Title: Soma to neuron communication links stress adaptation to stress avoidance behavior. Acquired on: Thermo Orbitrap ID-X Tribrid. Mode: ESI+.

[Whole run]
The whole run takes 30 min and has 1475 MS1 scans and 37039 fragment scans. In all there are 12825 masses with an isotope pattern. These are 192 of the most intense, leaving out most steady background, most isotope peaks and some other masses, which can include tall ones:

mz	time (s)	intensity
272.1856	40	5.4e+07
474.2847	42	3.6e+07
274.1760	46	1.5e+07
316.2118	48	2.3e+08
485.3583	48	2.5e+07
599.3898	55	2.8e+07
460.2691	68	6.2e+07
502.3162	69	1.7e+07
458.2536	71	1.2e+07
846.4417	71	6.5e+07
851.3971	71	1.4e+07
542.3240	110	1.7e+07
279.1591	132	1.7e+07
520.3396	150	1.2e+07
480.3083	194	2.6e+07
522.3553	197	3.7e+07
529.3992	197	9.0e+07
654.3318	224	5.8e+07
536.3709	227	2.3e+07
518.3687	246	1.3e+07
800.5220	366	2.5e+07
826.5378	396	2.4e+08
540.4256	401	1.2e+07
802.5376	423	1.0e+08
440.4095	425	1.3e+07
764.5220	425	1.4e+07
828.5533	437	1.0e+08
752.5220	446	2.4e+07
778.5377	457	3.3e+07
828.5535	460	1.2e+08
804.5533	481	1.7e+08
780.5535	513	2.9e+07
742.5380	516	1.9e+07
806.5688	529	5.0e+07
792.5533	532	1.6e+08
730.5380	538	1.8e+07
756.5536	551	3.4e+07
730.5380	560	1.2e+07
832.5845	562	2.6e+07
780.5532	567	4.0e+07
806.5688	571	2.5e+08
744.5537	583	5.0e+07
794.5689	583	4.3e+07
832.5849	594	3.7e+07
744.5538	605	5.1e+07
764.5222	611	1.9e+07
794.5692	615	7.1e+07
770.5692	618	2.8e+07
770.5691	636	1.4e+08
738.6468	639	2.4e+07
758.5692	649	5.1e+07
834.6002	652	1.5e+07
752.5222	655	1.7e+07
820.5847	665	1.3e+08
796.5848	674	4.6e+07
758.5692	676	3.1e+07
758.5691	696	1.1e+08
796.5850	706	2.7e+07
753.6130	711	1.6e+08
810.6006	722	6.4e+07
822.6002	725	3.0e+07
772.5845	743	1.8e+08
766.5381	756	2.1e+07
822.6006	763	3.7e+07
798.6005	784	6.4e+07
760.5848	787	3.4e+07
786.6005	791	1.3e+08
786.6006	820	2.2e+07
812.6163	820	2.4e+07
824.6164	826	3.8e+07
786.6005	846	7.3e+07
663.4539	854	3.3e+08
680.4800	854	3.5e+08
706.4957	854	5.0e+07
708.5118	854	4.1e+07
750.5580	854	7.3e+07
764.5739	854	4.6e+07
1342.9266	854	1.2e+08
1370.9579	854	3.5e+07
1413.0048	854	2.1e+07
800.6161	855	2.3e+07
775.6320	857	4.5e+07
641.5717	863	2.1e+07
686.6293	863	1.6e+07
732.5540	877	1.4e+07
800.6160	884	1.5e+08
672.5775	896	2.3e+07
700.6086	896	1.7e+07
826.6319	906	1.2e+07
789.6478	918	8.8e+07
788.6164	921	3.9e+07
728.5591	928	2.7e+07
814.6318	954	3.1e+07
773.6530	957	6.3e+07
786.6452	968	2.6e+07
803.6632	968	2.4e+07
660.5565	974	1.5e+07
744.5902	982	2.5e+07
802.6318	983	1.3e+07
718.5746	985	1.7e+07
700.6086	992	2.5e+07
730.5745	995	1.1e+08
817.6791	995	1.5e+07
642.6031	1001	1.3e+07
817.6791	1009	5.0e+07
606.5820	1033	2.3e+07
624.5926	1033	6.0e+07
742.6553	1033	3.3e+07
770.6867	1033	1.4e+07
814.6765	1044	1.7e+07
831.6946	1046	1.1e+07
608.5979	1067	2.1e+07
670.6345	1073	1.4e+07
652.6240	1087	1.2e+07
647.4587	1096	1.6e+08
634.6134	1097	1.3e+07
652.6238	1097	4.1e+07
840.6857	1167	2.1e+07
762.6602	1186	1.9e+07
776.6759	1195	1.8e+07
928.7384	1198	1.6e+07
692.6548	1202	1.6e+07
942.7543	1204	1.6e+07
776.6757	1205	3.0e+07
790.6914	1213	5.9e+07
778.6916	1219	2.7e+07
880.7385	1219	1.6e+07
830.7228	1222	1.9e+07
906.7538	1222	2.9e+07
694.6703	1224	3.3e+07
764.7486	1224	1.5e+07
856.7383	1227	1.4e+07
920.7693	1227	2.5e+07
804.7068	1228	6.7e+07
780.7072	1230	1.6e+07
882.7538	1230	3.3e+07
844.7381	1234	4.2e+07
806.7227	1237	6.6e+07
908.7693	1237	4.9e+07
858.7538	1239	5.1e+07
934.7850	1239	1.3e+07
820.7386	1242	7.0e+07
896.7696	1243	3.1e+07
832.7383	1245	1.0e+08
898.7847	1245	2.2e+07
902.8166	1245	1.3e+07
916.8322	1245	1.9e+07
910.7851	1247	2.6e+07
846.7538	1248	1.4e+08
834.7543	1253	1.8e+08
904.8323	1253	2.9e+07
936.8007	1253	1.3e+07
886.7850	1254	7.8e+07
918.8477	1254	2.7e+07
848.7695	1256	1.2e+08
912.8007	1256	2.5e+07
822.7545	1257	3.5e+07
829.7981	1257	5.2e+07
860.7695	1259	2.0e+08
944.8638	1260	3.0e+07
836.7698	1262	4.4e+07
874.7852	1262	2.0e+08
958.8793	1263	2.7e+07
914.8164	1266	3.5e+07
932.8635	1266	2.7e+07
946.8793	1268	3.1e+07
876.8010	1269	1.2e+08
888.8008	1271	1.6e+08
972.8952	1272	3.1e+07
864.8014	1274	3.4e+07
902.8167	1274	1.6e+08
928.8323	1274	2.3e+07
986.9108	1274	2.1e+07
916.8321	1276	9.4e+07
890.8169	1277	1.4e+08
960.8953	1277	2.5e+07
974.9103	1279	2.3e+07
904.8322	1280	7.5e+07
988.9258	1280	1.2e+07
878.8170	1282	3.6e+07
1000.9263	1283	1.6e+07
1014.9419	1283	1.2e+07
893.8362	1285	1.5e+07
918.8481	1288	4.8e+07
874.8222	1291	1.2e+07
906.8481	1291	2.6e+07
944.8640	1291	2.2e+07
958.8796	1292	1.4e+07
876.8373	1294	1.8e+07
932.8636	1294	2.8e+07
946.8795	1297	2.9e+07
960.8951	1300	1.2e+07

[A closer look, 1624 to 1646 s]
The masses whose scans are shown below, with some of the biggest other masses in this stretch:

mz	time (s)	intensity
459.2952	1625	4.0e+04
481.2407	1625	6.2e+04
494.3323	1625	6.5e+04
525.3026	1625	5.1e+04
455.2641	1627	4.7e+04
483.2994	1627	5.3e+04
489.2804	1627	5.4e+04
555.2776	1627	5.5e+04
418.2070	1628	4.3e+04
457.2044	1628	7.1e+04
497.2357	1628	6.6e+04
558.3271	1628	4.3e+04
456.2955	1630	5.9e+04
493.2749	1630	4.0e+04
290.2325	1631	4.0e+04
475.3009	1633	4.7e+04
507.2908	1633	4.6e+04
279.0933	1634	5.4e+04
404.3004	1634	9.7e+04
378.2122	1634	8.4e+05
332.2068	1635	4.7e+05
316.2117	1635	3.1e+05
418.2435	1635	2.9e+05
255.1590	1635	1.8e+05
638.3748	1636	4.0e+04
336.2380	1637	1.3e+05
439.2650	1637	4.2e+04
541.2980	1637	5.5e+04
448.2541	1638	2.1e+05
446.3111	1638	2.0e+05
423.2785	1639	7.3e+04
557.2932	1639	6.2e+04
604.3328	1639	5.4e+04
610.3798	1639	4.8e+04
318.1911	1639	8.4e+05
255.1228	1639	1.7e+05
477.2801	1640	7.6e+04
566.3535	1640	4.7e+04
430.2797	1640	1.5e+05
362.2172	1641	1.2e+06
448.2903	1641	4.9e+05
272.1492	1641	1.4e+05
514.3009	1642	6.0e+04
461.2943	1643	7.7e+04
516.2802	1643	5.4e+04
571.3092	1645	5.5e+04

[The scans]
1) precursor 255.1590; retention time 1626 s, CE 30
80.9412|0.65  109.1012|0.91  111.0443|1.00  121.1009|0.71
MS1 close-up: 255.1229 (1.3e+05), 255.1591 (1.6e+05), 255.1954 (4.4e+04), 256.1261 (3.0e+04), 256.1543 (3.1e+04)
Best ion formula, uncertain: C14H23O4+. (p = 0.85) The spectrum may be mixed.
Annotated peaks: m/z 109.1012 C8H13+; m/z 111.0443 C6H7O2+; m/z 121.1009 C9H13+

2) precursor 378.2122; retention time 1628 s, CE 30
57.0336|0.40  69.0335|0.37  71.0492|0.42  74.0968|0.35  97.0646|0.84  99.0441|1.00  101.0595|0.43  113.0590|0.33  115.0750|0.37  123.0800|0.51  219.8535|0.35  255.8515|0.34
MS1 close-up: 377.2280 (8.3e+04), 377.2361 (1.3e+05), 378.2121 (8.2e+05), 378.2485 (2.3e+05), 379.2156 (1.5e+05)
Ion formula C17H32NO8+; adduct and structure open. (p = 0.98).
Annotated peaks: m/z 57.0336 C3H5O+; m/z 69.0335 C4H5O+; m/z 71.0492 C4H7O+; m/z 97.0646 C6H9O+; m/z 99.0441 C5H7O2+; m/z 101.0595 C5H9O2+; m/z 113.0590 C6H9O2+; m/z 115.0750 C6H11O2+; m/z 123.0800 C8H11O+

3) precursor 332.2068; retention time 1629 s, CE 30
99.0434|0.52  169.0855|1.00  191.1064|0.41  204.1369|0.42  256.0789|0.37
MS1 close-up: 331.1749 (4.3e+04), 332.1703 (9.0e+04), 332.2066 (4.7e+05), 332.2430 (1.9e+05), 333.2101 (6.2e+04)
Ion formula C16H30NO6+; adduct and structure open. This scan alone may not settle the call. (p = 0.91).
Annotated peaks: m/z 99.0434 C5H7O2+; m/z 169.0855 C9H13O3+

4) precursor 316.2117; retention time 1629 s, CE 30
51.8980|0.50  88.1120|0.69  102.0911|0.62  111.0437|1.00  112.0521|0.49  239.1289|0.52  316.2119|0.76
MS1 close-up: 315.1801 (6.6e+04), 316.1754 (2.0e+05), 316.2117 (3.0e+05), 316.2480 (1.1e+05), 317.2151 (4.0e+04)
Best ion formula, uncertain: C16H30NO5+. (p = 0.62) The spectrum may be mixed.
Annotated peaks: m/z 88.1120 C5H14N+; m/z 102.0911 C5H12NO+; m/z 111.0437 C6H7O2+; m/z 316.2119 C16H30NO5+ (precursor)

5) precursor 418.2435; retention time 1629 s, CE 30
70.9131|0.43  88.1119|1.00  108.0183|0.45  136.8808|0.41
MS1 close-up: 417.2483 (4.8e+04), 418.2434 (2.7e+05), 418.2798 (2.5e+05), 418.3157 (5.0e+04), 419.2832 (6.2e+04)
Best ion formula, uncertain: C20H36NO8+. Another ion of the same compound would help confirm this. Much of the strong signal is not assigned to this ion. The spectrum may be mixed.

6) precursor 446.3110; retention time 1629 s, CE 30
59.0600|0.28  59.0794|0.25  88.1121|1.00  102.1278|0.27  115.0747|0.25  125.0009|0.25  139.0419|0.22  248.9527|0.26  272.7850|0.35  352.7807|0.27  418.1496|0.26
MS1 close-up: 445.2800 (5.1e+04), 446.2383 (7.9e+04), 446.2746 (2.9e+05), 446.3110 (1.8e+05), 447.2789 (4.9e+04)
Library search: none. No confident formula. Small ions: 102.1278 C6H16N+, 88.1121 C5H14N+, 59.0600 C2H7N2+. The spectrum may be mixed.

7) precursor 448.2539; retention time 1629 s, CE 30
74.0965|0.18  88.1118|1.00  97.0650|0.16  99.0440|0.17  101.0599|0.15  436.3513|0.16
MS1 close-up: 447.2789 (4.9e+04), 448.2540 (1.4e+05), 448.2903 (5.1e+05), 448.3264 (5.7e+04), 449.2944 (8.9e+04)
Best ion formula, uncertain: C21H38NO9+. (p = 0.57) The spectrum may be mixed.
Annotated peaks: m/z 74.0965 C4H12N+; m/z 88.1118 C5H14N+; m/z 97.0650 C6H9O+; m/z 99.0440 C5H7O2+; m/z 101.0599 C5H9O2+

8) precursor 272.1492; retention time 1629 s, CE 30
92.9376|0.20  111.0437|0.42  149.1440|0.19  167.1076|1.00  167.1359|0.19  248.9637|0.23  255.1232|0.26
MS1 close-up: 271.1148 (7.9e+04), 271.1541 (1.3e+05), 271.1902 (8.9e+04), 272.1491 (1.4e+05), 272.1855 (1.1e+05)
Best ion formula, uncertain: C13H22NO5+. This scan alone may not settle the call.

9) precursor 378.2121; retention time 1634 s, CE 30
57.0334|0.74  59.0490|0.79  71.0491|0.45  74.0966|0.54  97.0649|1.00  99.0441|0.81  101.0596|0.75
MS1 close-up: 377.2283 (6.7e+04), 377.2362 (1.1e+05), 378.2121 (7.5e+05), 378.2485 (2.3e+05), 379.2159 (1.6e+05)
Best ion formula, uncertain: C17H32NO8+. (p = 0.59).
Annotated peaks: m/z 57.0334 C3H5O+; m/z 59.0490 C3H7O+; m/z 71.0491 C4H7O+; m/z 74.0966 C4H12N+; m/z 97.0649 C6H9O+; m/z 99.0441 C5H7O2+; m/z 101.0596 C5H9O2+

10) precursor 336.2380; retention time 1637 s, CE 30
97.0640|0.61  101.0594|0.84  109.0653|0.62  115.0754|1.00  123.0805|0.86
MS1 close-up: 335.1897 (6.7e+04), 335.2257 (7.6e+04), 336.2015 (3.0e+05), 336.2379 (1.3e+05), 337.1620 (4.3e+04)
Ion formula C16H34NO6+; adduct and structure open. (p = 0.94).
Annotated peaks: m/z 97.0640 C6H9O+; m/z 101.0594 C5H9O2+; m/z 109.0653 C7H9O+; m/z 115.0754 C6H11O2+; m/z 123.0805 C8H11O+

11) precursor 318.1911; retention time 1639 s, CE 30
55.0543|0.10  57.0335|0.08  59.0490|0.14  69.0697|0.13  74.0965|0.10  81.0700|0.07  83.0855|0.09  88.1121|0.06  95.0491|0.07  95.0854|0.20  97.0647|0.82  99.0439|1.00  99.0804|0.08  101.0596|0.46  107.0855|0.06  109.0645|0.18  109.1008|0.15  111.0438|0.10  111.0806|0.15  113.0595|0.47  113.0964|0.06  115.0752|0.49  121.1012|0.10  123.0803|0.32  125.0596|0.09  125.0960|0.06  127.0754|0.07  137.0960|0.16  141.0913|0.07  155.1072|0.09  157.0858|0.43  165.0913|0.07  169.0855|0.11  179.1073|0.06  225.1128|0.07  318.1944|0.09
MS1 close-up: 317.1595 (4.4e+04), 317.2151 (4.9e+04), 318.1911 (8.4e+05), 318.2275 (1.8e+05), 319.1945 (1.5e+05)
Ion formula C15H28NO6+; adduct and structure open. (p = 0.98).
Annotated peaks: m/z 55.0543 C4H7+; m/z 57.0335 C3H5O+; m/z 59.0490 C3H7O+; m/z 69.0697 C5H9+; m/z 81.0700 C6H9+; m/z 83.0855 C6H11+; m/z 95.0491 C6H7O+; m/z 95.0854 C7H11+; m/z 97.0647 C6H9O+; m/z 99.0439 C5H7O2+; m/z 99.0804 C6H11O+; m/z 101.0596 C5H9O2+; m/z 107.0855 C8H11+; m/z 109.0645 C7H9O+; m/z 109.1008 C8H13+; m/z 111.0438 C6H7O2+; m/z 111.0806 C7H11O+; m/z 113.0595 C6H9O2+; m/z 113.0964 C7H13O+; m/z 115.0752 C6H11O2+; m/z 121.1012 C9H13+; m/z 123.0803 C8H11O+; m/z 125.0596 C7H9O2+; m/z 125.0960 C8H13O+; m/z 127.0754 C7H11O2+; m/z 137.0960 C9H13O+; m/z 141.0913 C8H13O2+; m/z 155.1072 C9H15O2+; m/z 157.0858 C8H13O3+; m/z 165.0913 C10H13O2+; m/z 169.0855 C9H13O3+; m/z 225.1128 C12H17O4+; m/z 318.1944 C15H28NO6+ (precursor)

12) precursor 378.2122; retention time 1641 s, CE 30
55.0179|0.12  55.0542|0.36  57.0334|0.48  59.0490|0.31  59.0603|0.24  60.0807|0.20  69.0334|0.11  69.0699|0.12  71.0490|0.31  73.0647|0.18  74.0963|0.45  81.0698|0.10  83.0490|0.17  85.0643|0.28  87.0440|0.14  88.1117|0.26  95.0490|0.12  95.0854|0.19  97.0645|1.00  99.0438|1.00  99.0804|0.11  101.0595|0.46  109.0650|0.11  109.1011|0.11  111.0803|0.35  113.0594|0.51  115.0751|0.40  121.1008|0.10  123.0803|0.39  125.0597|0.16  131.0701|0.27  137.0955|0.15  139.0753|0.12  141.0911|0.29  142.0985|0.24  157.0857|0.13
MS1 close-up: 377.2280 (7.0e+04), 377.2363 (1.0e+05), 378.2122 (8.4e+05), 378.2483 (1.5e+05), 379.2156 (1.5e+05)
Ion formula C17H32NO8+; adduct and structure open. (p = 0.91).
Annotated peaks: m/z 55.0179 C3H3O+; m/z 55.0542 C4H7+; m/z 57.0334 C3H5O+; m/z 59.0490 C3H7O+; m/z 69.0334 C4H5O+; m/z 69.0699 C5H9+; m/z 71.0490 C4H7O+; m/z 73.0647 C4H9O+; m/z 81.0698 C6H9+; m/z 83.0490 C5H7O+; m/z 85.0643 C5H9O+; m/z 87.0440 C4H7O2+; m/z 95.0490 C6H7O+; m/z 95.0854 C7H11+; m/z 97.0645 C6H9O+; m/z 99.0438 C5H7O2+; m/z 99.0804 C6H11O+; m/z 101.0595 C5H9O2+; m/z 109.0650 C7H9O+; m/z 109.1011 C8H13+; m/z 111.0803 C7H11O+; m/z 113.0594 C6H9O2+; m/z 115.0751 C6H11O2+; m/z 121.1008 C9H13+; m/z 123.0803 C8H11O+; m/z 125.0597 C7H9O2+; m/z 131.0701 C6H11O3+; m/z 137.0955 C9H13O+; m/z 139.0753 C8H11O2+; m/z 141.0911 C8H13O2+; m/z 157.0857 C8H13O3+

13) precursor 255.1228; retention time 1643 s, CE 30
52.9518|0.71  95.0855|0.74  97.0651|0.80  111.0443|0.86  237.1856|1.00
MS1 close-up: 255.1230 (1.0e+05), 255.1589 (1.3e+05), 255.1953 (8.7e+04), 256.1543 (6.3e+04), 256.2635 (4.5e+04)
Ion formula C13H19O5+; adduct and structure open. Another ion of the same compound would help confirm this. (p = 0.96) The spectrum may be mixed.
Annotated peaks: m/z 95.0855 C7H11+; m/z 97.0651 C6H9O+; m/z 111.0443 C6H7O2+

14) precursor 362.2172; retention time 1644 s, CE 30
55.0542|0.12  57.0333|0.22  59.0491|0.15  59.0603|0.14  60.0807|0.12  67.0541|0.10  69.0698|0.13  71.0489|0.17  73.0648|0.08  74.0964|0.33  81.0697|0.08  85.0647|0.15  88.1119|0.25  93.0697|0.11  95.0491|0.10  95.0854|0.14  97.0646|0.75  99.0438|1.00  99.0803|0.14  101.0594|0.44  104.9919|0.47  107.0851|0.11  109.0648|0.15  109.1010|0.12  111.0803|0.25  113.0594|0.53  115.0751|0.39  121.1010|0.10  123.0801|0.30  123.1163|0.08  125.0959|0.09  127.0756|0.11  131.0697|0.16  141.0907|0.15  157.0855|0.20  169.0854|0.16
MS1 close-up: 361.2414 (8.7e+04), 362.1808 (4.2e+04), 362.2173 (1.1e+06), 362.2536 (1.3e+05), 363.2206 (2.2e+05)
Best ion formula, uncertain: C17H32NO7+. (p = 0.59).
Annotated peaks: m/z 55.0542 C4H7+; m/z 57.0333 C3H5O+; m/z 59.0491 C3H7O+; m/z 67.0541 C5H7+; m/z 69.0698 C5H9+; m/z 71.0489 C4H7O+; m/z 73.0648 C4H9O+; m/z 81.0697 C6H9+; m/z 85.0647 C5H9O+; m/z 93.0697 C7H9+; m/z 95.0491 C6H7O+; m/z 95.0854 C7H11+; m/z 97.0646 C6H9O+; m/z 99.0438 C5H7O2+; m/z 99.0803 C6H11O+; m/z 101.0594 C5H9O2+; m/z 107.0851 C8H11+; m/z 109.0648 C7H9O+; m/z 109.1010 C8H13+; m/z 111.0803 C7H11O+; m/z 113.0594 C6H9O2+; m/z 115.0751 C6H11O2+; m/z 121.1010 C9H13+; m/z 123.0801 C8H11O+; m/z 123.1163 C9H15+; m/z 125.0959 C8H13O+; m/z 127.0756 C7H11O2+; m/z 131.0697 C6H11O3+; m/z 141.0907 C8H13O2+; m/z 157.0855 C8H13O3+; m/z 169.0854 C9H13O3+

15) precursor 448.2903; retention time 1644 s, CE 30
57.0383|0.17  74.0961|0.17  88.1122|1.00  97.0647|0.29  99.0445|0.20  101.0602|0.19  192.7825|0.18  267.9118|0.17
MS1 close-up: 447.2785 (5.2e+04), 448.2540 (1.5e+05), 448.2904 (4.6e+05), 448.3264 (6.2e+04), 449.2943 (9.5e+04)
Ion formula C22H42NO8+; adduct and structure open. This scan alone may not settle the call. (p = 0.91).
Annotated peaks: m/z 97.0647 C6H9O+; m/z 99.0445 C5H7O2+; m/z 101.0602 C5H9O2+

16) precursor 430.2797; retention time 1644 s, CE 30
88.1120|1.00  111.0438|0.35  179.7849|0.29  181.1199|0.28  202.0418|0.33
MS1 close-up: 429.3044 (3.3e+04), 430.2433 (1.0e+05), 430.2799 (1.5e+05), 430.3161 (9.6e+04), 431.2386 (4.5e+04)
Best ion formula, uncertain: C22H40NO7+. This scan alone may not settle the call. (p = 0.83) The spectrum may be mixed.
Annotated peaks: m/z 88.1120 C5H14N+; m/z 111.0438 C6H7O2+

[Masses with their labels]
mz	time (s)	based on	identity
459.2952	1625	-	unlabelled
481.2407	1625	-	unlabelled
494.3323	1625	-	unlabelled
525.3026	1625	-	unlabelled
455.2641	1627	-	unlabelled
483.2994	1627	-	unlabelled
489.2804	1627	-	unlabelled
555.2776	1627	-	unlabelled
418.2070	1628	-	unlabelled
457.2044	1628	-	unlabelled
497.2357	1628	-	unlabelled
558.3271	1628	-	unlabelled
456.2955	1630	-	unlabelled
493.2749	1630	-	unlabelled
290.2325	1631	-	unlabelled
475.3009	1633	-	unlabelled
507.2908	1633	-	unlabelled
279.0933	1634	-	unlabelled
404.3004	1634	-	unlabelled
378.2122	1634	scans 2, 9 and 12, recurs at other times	C17H32NO8+ (perhaps background, or a peak's tail)
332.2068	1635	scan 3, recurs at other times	probably C16H30NO6+ (perhaps background, or a peak's tail)
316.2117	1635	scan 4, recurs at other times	tentatively C16H30NO5+ (the spectrum may be mixed) (perhaps background, or a peak's tail)
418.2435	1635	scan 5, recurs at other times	tentatively C20H36NO8+ (the spectrum may be mixed) (perhaps background, or a peak's tail)
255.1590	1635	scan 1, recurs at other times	tentatively C14H23O4+ (the spectrum may be mixed) (perhaps background, or a peak's tail)
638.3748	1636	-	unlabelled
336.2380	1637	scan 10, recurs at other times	C16H34NO6+ (perhaps background, or a peak's tail)
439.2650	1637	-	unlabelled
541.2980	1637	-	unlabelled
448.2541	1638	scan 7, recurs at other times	tentatively C21H38NO9+ (the spectrum may be mixed) (perhaps background, or a peak's tail)
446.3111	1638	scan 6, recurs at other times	unlabelled (perhaps background, or a peak's tail)
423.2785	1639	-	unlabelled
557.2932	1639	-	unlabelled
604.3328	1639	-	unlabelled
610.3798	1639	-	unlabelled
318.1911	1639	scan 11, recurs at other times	C15H28NO6+ (perhaps background, or a peak's tail)
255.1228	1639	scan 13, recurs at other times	probably C13H19O5+ (the spectrum may be mixed) (perhaps background, or a peak's tail)
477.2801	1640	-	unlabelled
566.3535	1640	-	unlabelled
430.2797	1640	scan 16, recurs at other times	tentatively C22H40NO7+ (the spectrum may be mixed) (perhaps background, or a peak's tail)
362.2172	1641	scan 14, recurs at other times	tentatively C17H32NO7+ (perhaps background, or a peak's tail)
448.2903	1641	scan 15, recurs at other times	probably C22H42NO8+ (perhaps background, or a peak's tail)
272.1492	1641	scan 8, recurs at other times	tentatively C13H22NO5+ (perhaps background, or a peak's tail)
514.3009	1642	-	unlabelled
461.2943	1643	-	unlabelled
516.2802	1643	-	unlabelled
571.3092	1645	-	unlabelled